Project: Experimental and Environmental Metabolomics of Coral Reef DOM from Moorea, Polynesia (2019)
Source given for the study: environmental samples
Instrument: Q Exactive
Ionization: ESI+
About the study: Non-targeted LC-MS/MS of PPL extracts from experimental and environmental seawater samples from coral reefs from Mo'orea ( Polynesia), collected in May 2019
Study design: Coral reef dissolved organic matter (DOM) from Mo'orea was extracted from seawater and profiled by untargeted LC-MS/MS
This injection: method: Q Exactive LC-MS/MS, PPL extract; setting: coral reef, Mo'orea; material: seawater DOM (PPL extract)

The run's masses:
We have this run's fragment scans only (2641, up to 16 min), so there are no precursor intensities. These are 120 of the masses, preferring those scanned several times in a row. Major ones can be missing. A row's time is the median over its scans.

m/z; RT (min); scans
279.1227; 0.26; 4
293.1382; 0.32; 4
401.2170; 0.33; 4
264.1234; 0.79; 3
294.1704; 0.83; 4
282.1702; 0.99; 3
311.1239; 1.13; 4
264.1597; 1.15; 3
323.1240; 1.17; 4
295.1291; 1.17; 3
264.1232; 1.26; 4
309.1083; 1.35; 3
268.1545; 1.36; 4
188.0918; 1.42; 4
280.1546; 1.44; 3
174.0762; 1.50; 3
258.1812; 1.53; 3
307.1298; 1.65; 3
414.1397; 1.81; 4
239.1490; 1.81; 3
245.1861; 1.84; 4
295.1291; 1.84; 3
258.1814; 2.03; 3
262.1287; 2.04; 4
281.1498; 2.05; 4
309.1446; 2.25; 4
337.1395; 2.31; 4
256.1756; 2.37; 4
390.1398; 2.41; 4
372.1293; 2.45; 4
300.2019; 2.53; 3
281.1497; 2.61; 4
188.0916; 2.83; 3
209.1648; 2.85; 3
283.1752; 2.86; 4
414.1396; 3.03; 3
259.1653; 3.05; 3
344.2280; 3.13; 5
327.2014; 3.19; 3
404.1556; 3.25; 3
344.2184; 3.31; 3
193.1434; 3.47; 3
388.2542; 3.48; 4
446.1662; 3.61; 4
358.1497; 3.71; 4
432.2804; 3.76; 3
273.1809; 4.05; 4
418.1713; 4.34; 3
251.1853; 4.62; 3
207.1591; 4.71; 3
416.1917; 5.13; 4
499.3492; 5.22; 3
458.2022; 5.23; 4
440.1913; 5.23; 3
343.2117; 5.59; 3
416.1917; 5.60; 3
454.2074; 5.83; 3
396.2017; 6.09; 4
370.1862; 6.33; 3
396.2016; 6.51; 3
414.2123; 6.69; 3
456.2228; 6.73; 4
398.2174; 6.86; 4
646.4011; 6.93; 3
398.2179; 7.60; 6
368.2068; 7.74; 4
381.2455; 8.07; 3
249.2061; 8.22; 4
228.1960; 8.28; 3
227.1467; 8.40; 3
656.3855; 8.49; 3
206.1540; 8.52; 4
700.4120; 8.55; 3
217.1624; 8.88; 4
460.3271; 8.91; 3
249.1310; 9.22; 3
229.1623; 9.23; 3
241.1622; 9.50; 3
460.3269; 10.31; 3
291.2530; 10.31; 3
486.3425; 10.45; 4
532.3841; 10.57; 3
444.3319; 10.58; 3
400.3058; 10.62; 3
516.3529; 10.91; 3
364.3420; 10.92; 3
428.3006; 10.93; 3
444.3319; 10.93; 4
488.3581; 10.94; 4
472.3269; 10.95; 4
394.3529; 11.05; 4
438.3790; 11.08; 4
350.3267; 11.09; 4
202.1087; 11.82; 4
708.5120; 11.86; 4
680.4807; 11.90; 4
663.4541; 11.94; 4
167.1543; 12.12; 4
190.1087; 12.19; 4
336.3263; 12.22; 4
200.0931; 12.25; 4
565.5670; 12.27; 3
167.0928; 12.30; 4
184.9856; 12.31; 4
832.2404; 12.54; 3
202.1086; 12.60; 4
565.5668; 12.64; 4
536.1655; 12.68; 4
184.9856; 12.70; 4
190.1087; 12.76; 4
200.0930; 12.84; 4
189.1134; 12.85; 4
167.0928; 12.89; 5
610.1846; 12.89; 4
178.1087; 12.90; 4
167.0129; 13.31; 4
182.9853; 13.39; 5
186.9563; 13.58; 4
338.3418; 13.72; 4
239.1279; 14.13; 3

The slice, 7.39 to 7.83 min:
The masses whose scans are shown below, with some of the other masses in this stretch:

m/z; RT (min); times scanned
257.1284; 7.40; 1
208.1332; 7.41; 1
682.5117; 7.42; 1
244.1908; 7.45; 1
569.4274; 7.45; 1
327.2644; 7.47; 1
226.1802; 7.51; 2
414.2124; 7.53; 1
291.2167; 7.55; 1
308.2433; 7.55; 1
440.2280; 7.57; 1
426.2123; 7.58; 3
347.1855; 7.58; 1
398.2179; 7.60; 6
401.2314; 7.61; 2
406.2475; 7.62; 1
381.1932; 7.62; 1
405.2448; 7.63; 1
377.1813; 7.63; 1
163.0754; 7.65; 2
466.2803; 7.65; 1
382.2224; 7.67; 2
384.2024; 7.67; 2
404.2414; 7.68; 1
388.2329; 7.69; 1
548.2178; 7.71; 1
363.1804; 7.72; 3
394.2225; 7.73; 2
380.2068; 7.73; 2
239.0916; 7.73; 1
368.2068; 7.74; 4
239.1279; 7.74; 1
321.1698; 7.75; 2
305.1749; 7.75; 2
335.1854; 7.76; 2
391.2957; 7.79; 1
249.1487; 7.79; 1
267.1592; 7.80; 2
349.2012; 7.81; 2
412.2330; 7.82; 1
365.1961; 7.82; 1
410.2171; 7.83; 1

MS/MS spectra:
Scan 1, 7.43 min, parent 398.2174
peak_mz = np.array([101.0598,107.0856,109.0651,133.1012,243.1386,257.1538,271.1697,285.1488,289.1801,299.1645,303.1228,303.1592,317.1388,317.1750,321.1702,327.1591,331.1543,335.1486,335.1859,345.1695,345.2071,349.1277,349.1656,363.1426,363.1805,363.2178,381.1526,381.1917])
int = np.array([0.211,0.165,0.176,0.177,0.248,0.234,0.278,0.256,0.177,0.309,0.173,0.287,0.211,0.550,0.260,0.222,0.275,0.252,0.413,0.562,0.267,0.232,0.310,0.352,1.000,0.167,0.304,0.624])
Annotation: Ion C20H32NO7+, likely [M+NH4]+ of C20H28O7; structure open. (p = 0.96).
Peaks:
m/z 101.0598 C5H9O2+
m/z 107.0856 C8H11+
m/z 109.0651 C7H9O+
m/z 133.1012 C10H13+
m/z 257.1538 C17H21O2+
m/z 271.1697 C18H23O2+
m/z 285.1488 C18H21O3+
m/z 289.1801 C18H25O3+ (C2H7NO4 lost)
m/z 299.1645 C19H23O3+
m/z 303.1228 C17H19O5+
m/z 303.1592 C18H23O4+
m/z 317.1388 C18H21O5+
m/z 317.1750 C19H25O4+
m/z 321.1702 C18H25O5+ (C2H7NO2 lost)
m/z 327.1591 C20H23O4+
m/z 331.1543 C19H23O5+
m/z 335.1486 C18H23O6+
m/z 335.1859 C19H27O5+ (CH5NO2 lost)
m/z 345.1695 C20H25O5+ (2 H2O + NH3 lost)
m/z 349.1656 C19H25O6+
m/z 363.1805 C20H27O6+ (H2O + NH3 lost)
m/z 381.1917 C20H29O7+ (NH3 lost)

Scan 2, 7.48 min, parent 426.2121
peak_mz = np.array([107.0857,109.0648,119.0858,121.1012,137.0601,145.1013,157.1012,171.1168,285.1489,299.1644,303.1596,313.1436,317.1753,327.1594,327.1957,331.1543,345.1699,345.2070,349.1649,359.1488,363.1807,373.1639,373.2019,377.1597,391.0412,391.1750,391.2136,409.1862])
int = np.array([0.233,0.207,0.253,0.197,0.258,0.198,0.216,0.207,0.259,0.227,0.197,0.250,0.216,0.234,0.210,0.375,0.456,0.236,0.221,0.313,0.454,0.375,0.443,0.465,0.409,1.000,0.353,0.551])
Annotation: Ion C21H32NO8+, likely [M+NH4]+ of C21H28O8; structure open. (p = 0.96).
Peaks:
m/z 107.0857 C8H11+
m/z 109.0648 C7H9O+
m/z 119.0858 C9H11+
m/z 121.1012 C9H13+
m/z 137.0601 C8H9O2+
m/z 145.1013 C11H13+
m/z 157.1012 C12H13+
m/z 171.1168 C13H15+
m/z 285.1489 C18H21O3+
m/z 299.1644 C19H23O3+
m/z 303.1596 C18H23O4+ (C3H9NO4 lost)
m/z 313.1436 C19H21O4+
m/z 317.1753 C19H25O4+ (C2H7NO4 lost)
m/z 327.1594 C20H23O4+
m/z 331.1543 C19H23O5+
m/z 345.1699 C20H25O5+
m/z 349.1649 C19H25O6+ (C2H7NO2 lost)
m/z 359.1488 C20H23O6+
m/z 363.1807 C20H27O6+ (CH5NO2 lost)
m/z 373.1639 C21H25O6+ (2 H2O + NH3 lost)
m/z 377.1597 C20H25O7+
m/z 391.1750 C21H27O7+ (H2O + NH3 lost)
m/z 409.1862 C21H29O8+ (NH3 lost)

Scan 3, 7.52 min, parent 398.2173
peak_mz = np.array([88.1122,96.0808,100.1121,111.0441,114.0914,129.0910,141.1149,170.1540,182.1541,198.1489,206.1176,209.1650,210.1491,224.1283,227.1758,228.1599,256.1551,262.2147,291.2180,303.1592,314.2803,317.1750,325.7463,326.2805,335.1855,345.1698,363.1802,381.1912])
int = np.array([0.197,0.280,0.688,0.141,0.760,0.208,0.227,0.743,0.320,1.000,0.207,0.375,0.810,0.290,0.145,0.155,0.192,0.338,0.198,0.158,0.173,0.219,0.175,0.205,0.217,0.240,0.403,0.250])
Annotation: Composition C20H32NO7+; not identified further. (p = 1.00).
Peaks:
m/z 111.0441 C6H7O2+
m/z 129.0910 C7H13O2+
m/z 170.1540 C10H20NO+
m/z 182.1541 C11H20NO+
m/z 198.1489 C11H20NO2+
m/z 206.1176 C12H16NO2+ (C8H16O5 lost)
m/z 210.1491 C12H20NO2+ (C8H12O5 lost)
m/z 224.1283 C12H18NO3+ (C8H14O4 lost)
m/z 228.1599 C12H22NO3+ (C8H10O4 lost)
m/z 256.1551 C13H22NO4+ (C7H10O3 lost)
m/z 303.1592 C18H23O4+
m/z 317.1750 C19H25O4+
m/z 335.1855 C19H27O5+ (CH5NO2 lost)
m/z 345.1698 C20H25O5+ (2 H2O + NH3 lost)
m/z 363.1802 C20H27O6+ (H2O + NH3 lost)
m/z 381.1912 C20H29O7+ (NH3 lost)

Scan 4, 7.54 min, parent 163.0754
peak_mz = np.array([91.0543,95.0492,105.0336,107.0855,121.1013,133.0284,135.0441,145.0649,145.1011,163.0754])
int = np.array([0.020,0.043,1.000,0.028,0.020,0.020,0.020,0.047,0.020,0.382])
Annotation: Composition C10H11O2+; not identified further. (p = 1.00).
Peaks:
m/z 95.0492 C6H7O+ (C4H4O lost)
m/z 105.0336 C7H5O+ (C3H6O lost)
m/z 145.0649 C10H9O+ (H2O lost)
m/z 163.0754 C10H11O2+ precursor

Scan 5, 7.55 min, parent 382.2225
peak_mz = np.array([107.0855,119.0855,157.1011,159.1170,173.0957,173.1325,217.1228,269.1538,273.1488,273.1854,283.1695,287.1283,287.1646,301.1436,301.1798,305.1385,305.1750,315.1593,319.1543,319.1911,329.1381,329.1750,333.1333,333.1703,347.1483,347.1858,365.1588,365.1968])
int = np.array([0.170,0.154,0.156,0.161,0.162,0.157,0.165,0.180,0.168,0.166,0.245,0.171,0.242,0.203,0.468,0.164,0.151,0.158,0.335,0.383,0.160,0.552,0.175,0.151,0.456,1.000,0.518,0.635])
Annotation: Ion C20H32NO6+, likely [M+NH4]+ of C20H28O6; structure open. (p = 0.97).
Peaks:
m/z 107.0855 C8H11+
m/z 119.0855 C9H11+
m/z 157.1011 C12H13+
m/z 159.1170 C12H15+
m/z 173.0957 C12H13O+
m/z 173.1325 C13H17+
m/z 217.1228 C14H17O2+ (C6H15NO4 lost)
m/z 269.1538 C18H21O2+
m/z 273.1488 C17H21O3+
m/z 273.1854 C18H25O2+ (C2H7NO4 lost)
m/z 283.1695 C19H23O2+
m/z 287.1283 C17H19O4+
m/z 287.1646 C18H23O3+
m/z 301.1436 C18H21O4+
m/z 301.1798 C19H25O3+
m/z 305.1385 C17H21O5+
m/z 305.1750 C18H25O4+ (C2H7NO2 lost)
m/z 315.1593 C19H23O4+
m/z 319.1543 C18H23O5+
m/z 319.1911 C19H27O4+ (CH5NO2 lost)
m/z 329.1750 C20H25O4+ (2 H2O + NH3 lost)
m/z 333.1703 C19H25O5+
m/z 347.1858 C20H27O5+ (H2O + NH3 lost)
m/z 365.1968 C20H29O6+ (NH3 lost)

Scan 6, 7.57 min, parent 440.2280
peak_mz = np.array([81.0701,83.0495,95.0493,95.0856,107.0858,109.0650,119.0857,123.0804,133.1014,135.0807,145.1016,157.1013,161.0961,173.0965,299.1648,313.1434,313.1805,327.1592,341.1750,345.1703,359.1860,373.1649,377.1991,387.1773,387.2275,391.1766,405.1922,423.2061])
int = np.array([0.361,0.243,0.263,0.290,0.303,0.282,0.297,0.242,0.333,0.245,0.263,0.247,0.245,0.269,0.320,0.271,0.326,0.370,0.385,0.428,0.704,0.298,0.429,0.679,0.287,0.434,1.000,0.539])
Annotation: Ion C22H34NO8+, likely [M+NH4]+ of C22H30O8; structure open. (p = 0.97).
Peaks:
m/z 81.0701 C6H9+
m/z 83.0495 C5H7O+
m/z 95.0493 C6H7O+
m/z 95.0856 C7H11+
m/z 107.0858 C8H11+
m/z 109.0650 C7H9O+
m/z 119.0857 C9H11+
m/z 123.0804 C8H11O+
m/z 133.1014 C10H13+
m/z 135.0807 C9H11O+
m/z 145.1016 C11H13+
m/z 157.1013 C12H13+
m/z 161.0961 C11H13O+
m/z 173.0965 C12H13O+
m/z 299.1648 C19H23O3+
m/z 313.1434 C19H21O4+
m/z 313.1805 C20H25O3+
m/z 327.1592 C20H23O4+
m/z 341.1750 C21H25O4+
m/z 345.1703 C20H25O5+
m/z 359.1860 C21H27O5+
m/z 373.1649 C21H25O6+
m/z 391.1766 C21H27O7+
m/z 405.1922 C22H29O7+ (H2O + NH3 lost)

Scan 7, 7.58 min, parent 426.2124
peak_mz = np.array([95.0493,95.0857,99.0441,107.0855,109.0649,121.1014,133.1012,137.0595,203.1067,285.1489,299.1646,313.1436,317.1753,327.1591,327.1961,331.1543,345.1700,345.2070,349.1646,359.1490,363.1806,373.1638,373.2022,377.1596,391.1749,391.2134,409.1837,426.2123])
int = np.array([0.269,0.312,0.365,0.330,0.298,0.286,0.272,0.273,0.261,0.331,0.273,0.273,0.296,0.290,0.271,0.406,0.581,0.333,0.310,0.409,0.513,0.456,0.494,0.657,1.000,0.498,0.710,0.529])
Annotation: Ion C21H32NO8+, likely [M+NH4]+ of C21H28O8; structure open. (p = 0.95).
Peaks:
m/z 95.0493 C6H7O+
m/z 95.0857 C7H11+
m/z 99.0441 C5H7O2+
m/z 107.0855 C8H11+
m/z 109.0649 C7H9O+
m/z 121.1014 C9H13+
m/z 133.1012 C10H13+
m/z 137.0595 C8H9O2+
m/z 203.1067 C13H15O2+
m/z 285.1489 C18H21O3+
m/z 299.1646 C19H23O3+
m/z 313.1436 C19H21O4+
m/z 317.1753 C19H25O4+ (C2H7NO4 lost)
m/z 327.1591 C20H23O4+
m/z 331.1543 C19H23O5+
m/z 345.1700 C20H25O5+
m/z 349.1646 C19H25O6+ (C2H7NO2 lost)
m/z 359.1490 C20H23O6+
m/z 363.1806 C20H27O6+ (CH5NO2 lost)
m/z 373.1638 C21H25O6+ (2 H2O + NH3 lost)
m/z 377.1596 C20H25O7+
m/z 391.1749 C21H27O7+ (H2O + NH3 lost)
m/z 426.2123 C21H32NO8+ precursor

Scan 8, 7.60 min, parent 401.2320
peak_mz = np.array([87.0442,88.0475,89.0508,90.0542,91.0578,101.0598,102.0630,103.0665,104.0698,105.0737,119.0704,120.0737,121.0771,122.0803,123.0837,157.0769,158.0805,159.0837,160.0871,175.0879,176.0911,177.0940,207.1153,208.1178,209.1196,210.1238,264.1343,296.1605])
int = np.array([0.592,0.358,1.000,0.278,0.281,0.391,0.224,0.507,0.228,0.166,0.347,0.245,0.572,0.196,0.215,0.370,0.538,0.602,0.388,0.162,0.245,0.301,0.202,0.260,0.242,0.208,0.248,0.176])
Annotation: Fragments with one fitting formula: 160.0871 C9H10N3+, 119.0704 C5H11O3+, 101.0598 C5H9O2+, 87.0442 C4H7O2+.

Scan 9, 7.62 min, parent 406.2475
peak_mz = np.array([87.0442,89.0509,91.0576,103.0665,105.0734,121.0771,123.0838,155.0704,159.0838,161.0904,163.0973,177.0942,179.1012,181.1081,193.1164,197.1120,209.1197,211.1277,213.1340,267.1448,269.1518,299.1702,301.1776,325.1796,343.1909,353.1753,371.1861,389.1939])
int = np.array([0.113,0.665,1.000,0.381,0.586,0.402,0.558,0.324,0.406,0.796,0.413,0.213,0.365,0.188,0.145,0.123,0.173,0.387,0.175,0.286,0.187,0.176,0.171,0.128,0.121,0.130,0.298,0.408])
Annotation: Fragments with one fitting formula: 155.0704 C8H11O3+, 87.0442 C4H7O2+.

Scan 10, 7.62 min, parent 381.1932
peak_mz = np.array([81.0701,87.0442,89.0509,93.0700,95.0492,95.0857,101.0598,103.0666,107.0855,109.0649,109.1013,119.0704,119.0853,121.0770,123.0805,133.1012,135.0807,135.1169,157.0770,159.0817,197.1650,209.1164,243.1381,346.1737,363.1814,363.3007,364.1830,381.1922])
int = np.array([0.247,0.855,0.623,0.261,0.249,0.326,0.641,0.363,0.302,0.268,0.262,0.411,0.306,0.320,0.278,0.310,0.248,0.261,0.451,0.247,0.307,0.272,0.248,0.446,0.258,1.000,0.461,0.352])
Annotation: Fragments with one fitting formula: 135.1169 C10H15+, 135.0807 C9H11O+, 133.1012 C10H13+, 123.0805 C8H11O+, 119.0853 C9H11+, 119.0704 C5H11O3+, 109.1013 C8H13+, 109.0649 C7H9O+, 107.0855 C8H11+, 101.0598 C5H9O2+, 95.0857 C7H11+, 95.0492 C6H7O+, 93.0700 C7H9+, 87.0442 C4H7O2+, 81.0701 C6H9+.

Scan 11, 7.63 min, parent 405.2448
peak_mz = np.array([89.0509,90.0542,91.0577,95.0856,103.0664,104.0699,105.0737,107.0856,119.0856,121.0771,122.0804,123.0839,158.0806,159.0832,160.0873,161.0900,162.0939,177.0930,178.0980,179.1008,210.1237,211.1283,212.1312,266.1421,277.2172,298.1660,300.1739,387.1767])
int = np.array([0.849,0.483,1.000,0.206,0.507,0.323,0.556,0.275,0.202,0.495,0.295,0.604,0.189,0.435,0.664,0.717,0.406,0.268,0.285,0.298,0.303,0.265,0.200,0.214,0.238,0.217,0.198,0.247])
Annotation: Ion formula probably C21H35F2O5+. Much of the strong signal is not assigned to this ion.

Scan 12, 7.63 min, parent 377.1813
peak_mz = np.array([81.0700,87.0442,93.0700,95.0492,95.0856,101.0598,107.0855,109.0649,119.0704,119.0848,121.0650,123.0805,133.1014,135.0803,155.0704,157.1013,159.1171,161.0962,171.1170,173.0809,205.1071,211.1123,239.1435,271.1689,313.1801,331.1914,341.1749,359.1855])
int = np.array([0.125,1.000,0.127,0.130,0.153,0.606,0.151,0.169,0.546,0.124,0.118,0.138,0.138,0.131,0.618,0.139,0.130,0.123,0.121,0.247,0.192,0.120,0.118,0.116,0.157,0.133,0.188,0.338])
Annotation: Ion formula probably C17H29O9+. (p = 0.67).
Peaks:
m/z 81.0700 C6H9+
m/z 87.0442 C4H7O2+
m/z 93.0700 C7H9+
m/z 95.0492 C6H7O+
m/z 95.0856 C7H11+
m/z 101.0598 C5H9O2+
m/z 107.0855 C8H11+
m/z 109.0649 C7H9O+
m/z 119.0704 C5H11O3+
m/z 119.0848 C9H11+
m/z 121.0650 C8H9O+
m/z 123.0805 C8H11O+
m/z 133.1014 C10H13+
m/z 135.0803 C9H11O+
m/z 155.0704 C8H11O3+
m/z 157.1013 C12H13+
m/z 159.1171 C12H15+
m/z 161.0962 C11H13O+
m/z 171.1170 C13H15+
m/z 173.0809 C8H13O4+
m/z 205.1071 C9H17O5+ (C8H12O4 lost)
m/z 211.1123 C15H15O+

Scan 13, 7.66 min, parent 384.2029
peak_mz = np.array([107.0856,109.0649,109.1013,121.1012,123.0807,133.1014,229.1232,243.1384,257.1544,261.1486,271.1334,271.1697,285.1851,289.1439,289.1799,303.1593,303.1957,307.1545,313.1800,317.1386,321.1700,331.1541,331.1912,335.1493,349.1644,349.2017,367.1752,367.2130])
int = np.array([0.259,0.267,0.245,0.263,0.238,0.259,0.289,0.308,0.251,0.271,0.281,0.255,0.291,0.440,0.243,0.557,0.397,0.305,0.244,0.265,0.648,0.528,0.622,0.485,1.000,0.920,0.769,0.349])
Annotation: Ion C19H30NO7+, likely [M+NH4]+ of C19H26O7; structure open. (p = 0.94).
Peaks:
m/z 107.0856 C8H11+
m/z 109.0649 C7H9O+
m/z 109.1013 C8H13+
m/z 121.1012 C9H13+
m/z 123.0807 C8H11O+
m/z 133.1014 C10H13+
m/z 243.1384 C16H19O2+
m/z 257.1544 C17H21O2+
m/z 261.1486 C16H21O3+ (C3H9NO4 lost)
m/z 271.1334 C17H19O3+
m/z 271.1697 C18H23O2+
m/z 289.1439 C17H21O4+
m/z 289.1799 C18H25O3+ (CH5NO4 lost)
m/z 303.1593 C18H23O4+
m/z 307.1545 C17H23O5+ (C2H7NO2 lost)
m/z 317.1386 C18H21O5+
m/z 321.1700 C18H25O5+ (CH5NO2 lost)
m/z 331.1541 C19H23O5+ (2 H2O + NH3 lost)
m/z 335.1493 C18H23O6+
m/z 349.1644 C19H25O6+ (H2O + NH3 lost)
m/z 367.1752 C19H27O7+ (NH3 lost)

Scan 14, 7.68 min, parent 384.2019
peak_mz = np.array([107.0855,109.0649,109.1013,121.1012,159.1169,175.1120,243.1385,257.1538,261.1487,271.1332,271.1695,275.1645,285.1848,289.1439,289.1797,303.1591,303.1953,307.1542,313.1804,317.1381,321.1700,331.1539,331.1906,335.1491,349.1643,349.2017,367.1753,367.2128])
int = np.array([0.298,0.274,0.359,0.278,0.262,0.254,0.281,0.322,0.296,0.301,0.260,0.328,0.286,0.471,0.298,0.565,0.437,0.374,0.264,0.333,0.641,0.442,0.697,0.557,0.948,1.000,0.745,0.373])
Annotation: Ion C19H30NO7+, likely [M+NH4]+ of C19H26O7; structure open. (p = 0.96).
Peaks:
m/z 107.0855 C8H11+
m/z 109.0649 C7H9O+
m/z 109.1013 C8H13+
m/z 121.1012 C9H13+
m/z 159.1169 C12H15+
m/z 175.1120 C12H15O+
m/z 243.1385 C16H19O2+
m/z 257.1538 C17H21O2+
m/z 261.1487 C16H21O3+ (C3H9NO4 lost)
m/z 271.1332 C17H19O3+
m/z 271.1695 C18H23O2+
m/z 275.1645 C17H23O3+ (C2H7NO4 lost)
m/z 289.1439 C17H21O4+
m/z 289.1797 C18H25O3+ (CH5NO4 lost)
m/z 303.1591 C18H23O4+
m/z 307.1542 C17H23O5+ (C2H7NO2 lost)
m/z 317.1381 C18H21O5+
m/z 321.1700 C18H25O5+ (CH5NO2 lost)
m/z 331.1539 C19H23O5+ (2 H2O + NH3 lost)
m/z 335.1491 C18H23O6+
m/z 349.1643 C19H25O6+ (H2O + NH3 lost)
m/z 367.1753 C19H27O7+ (NH3 lost)

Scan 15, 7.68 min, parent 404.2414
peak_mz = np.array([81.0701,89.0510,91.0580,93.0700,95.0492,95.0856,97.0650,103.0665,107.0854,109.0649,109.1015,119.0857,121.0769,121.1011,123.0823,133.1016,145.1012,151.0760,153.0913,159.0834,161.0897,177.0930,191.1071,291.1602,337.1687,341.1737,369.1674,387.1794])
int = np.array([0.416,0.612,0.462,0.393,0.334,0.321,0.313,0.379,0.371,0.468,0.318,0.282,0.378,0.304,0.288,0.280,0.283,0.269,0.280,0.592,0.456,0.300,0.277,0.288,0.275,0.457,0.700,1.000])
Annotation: Ion formula probably C21H35NNaO5+. Another ion of the same compound would help confirm this. (p = 0.50).
Peaks:
m/z 81.0701 C6H9+
m/z 93.0700 C7H9+
m/z 95.0492 C6H7O+
m/z 95.0856 C7H11+
m/z 97.0650 C6H9O+
m/z 107.0854 C8H11+
m/z 109.0649 C7H9O+
m/z 109.1015 C8H13+
m/z 119.0857 C9H11+
m/z 121.1011 C9H13+
m/z 133.1016 C10H13+
m/z 145.1012 C11H13+
m/z 151.0760 C9H11O2+
m/z 153.0913 C9H13O2+
m/z 191.1071 C12H15O2+
m/z 291.1602 C17H23O4+

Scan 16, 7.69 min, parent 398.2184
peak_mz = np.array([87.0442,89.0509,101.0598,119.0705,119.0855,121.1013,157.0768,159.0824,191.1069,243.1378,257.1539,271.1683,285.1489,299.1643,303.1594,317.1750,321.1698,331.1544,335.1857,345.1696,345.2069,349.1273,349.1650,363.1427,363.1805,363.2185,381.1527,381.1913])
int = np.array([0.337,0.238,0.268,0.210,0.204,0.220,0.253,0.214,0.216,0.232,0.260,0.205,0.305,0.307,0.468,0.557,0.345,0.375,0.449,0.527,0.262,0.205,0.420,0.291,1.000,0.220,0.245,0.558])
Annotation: Ion C20H32NO7+, likely [M+NH4]+ of C20H28O7; structure open. (p = 0.95).
Peaks:
m/z 87.0442 C4H7O2+
m/z 101.0598 C5H9O2+
m/z 119.0705 C5H11O3+
m/z 119.0855 C9H11+
m/z 121.1013 C9H13+
m/z 191.1069 C12H15O2+
m/z 257.1539 C17H21O2+
m/z 285.1489 C18H21O3+
m/z 299.1643 C19H23O3+
m/z 303.1594 C18H23O4+
m/z 317.1750 C19H25O4+
m/z 321.1698 C18H25O5+ (C2H7NO2 lost)
m/z 331.1544 C19H23O5+
m/z 335.1857 C19H27O5+ (CH5NO2 lost)
m/z 345.1696 C20H25O5+ (2 H2O + NH3 lost)
m/z 349.1650 C19H25O6+
m/z 363.1805 C20H27O6+ (H2O + NH3 lost)
m/z 381.1913 C20H29O7+ (NH3 lost)

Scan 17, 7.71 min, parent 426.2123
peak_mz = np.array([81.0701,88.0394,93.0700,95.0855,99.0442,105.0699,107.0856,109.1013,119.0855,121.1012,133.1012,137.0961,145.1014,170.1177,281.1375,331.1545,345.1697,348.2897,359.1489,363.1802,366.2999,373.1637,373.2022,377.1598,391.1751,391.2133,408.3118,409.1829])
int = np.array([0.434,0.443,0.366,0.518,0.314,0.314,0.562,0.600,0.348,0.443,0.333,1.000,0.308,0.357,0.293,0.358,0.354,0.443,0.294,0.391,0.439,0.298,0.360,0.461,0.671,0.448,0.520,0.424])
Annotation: Composition C21H32NO8+; not identified further. (p = 0.98).
Peaks:
m/z 81.0701 C6H9+
m/z 93.0700 C7H9+
m/z 95.0855 C7H11+
m/z 99.0442 C5H7O2+
m/z 105.0699 C8H9+
m/z 107.0856 C8H11+
m/z 109.1013 C8H13+
m/z 119.0855 C9H11+
m/z 121.1012 C9H13+
m/z 133.1012 C10H13+
m/z 137.0961 C9H13O+
m/z 145.1014 C11H13+
m/z 170.1177 C9H16NO2+
m/z 331.1545 C19H23O5+
m/z 345.1697 C20H25O5+
m/z 359.1489 C20H23O6+
m/z 363.1802 C20H27O6+ (CH5NO2 lost)
m/z 373.1637 C21H25O6+ (2 H2O + NH3 lost)
m/z 377.1598 C20H25O7+
m/z 391.1751 C21H27O7+ (H2O + NH3 lost)

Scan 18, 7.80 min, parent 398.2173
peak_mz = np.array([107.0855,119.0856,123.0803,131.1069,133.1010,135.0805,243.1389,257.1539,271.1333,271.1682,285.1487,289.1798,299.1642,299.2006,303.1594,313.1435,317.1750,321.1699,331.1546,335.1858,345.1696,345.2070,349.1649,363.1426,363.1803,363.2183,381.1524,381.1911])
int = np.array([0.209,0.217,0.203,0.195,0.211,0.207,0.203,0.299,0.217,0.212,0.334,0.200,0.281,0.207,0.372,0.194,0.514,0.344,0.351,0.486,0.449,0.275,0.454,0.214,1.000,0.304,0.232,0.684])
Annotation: Ion C20H32NO7+, likely [M+NH4]+ of C20H28O7; structure open. (p = 0.98).
Peaks:
m/z 107.0855 C8H11+
m/z 119.0856 C9H11+
m/z 123.0803 C8H11O+
m/z 131.1069 C7H15O2+
m/z 133.1010 C10H13+
m/z 135.0805 C9H11O+
m/z 257.1539 C17H21O2+
m/z 271.1333 C17H19O3+
m/z 285.1487 C18H21O3+
m/z 289.1798 C18H25O3+ (C2H7NO4 lost)
m/z 299.1642 C19H23O3+
m/z 303.1594 C18H23O4+
m/z 313.1435 C19H21O4+
m/z 317.1750 C19H25O4+
m/z 321.1699 C18H25O5+ (C2H7NO2 lost)
m/z 331.1546 C19H23O5+
m/z 335.1858 C19H27O5+ (CH5NO2 lost)
m/z 345.1696 C20H25O5+ (2 H2O + NH3 lost)
m/z 349.1649 C19H25O6+
m/z 363.1803 C20H27O6+ (H2O + NH3 lost)
m/z 381.1911 C20H29O7+ (NH3 lost)

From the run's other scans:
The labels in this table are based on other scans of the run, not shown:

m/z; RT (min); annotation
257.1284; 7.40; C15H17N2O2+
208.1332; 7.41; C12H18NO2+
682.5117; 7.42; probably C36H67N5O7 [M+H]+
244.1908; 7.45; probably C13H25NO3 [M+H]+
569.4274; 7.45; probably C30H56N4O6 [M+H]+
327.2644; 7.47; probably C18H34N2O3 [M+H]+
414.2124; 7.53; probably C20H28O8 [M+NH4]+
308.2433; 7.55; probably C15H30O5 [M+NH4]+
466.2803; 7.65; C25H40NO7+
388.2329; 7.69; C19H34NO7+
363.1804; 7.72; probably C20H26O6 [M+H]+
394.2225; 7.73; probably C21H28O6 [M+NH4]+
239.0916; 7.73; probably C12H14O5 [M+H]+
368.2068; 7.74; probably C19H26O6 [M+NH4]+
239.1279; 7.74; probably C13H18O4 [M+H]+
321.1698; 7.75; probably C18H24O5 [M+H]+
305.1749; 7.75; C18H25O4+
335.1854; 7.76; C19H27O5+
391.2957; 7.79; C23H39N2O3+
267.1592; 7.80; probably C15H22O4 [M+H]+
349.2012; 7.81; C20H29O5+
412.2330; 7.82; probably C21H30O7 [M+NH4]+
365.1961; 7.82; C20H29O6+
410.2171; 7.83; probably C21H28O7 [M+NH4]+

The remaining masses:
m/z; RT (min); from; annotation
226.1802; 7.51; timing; probably [M+H-H2O]+ of the molecule that gives 244.1908 (C13H25NO3)
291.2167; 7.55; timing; probably [M+H]+ of the molecule that gives 308.2433 (C15H30O5)
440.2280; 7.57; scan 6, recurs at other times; probably C22H30O8 [M+NH4]+ (perhaps background, or a peak's tail)
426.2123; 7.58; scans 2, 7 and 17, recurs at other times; probably C21H28O8 [M+NH4]+ (perhaps background, or a peak's tail)
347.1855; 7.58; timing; probably [M+H-H2O]+ of the molecule that gives 382.2224 (C20H28O6)
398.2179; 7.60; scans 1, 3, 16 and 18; probably C20H28O7 [M+NH4]+
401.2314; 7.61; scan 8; unassigned
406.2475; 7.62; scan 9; unassigned
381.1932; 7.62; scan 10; unassigned
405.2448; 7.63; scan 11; tentatively C21H35F2O5+ (the spectrum may be mixed)
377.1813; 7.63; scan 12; tentatively C17H29O9+
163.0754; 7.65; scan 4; C10H11O2+
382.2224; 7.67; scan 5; probably C20H28O6 [M+NH4]+
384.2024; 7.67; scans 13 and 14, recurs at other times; probably C19H26O7 [M+NH4]+ (perhaps background, or a peak's tail)
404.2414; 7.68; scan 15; tentatively C21H35NNaO5+
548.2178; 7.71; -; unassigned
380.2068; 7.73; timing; probably [M+NH4]+ of the molecule that gives 363.1804 (C20H26O6)
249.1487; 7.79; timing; probably [M+H-H2O]+ of the molecule that gives 267.1592 (C15H22O4)

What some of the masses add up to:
- At 7.45 min, 2 masses probably come from one molecule, C13H25NO3: 244.1908 [M+H]+ and 226.1802 [M+H-H2O]+.
- At 7.55 min, 2 masses probably come from one molecule, C15H30O5: 308.2433 [M+NH4]+ and 291.2167 [M+H]+.
- At 7.67 min, 2 masses probably come from one molecule, C20H28O6: 382.2224 [M+NH4]+ and 347.1855 [M+H-H2O]+.
- At 7.72 min, 2 masses probably come from one molecule, C20H26O6: 363.1804 [M+H]+ and 380.2068 [M+NH4]+.
- At 7.80 min, 2 masses probably come from one molecule, C15H22O4: 267.1592 [M+H]+ and 249.1487 [M+H-H2O]+.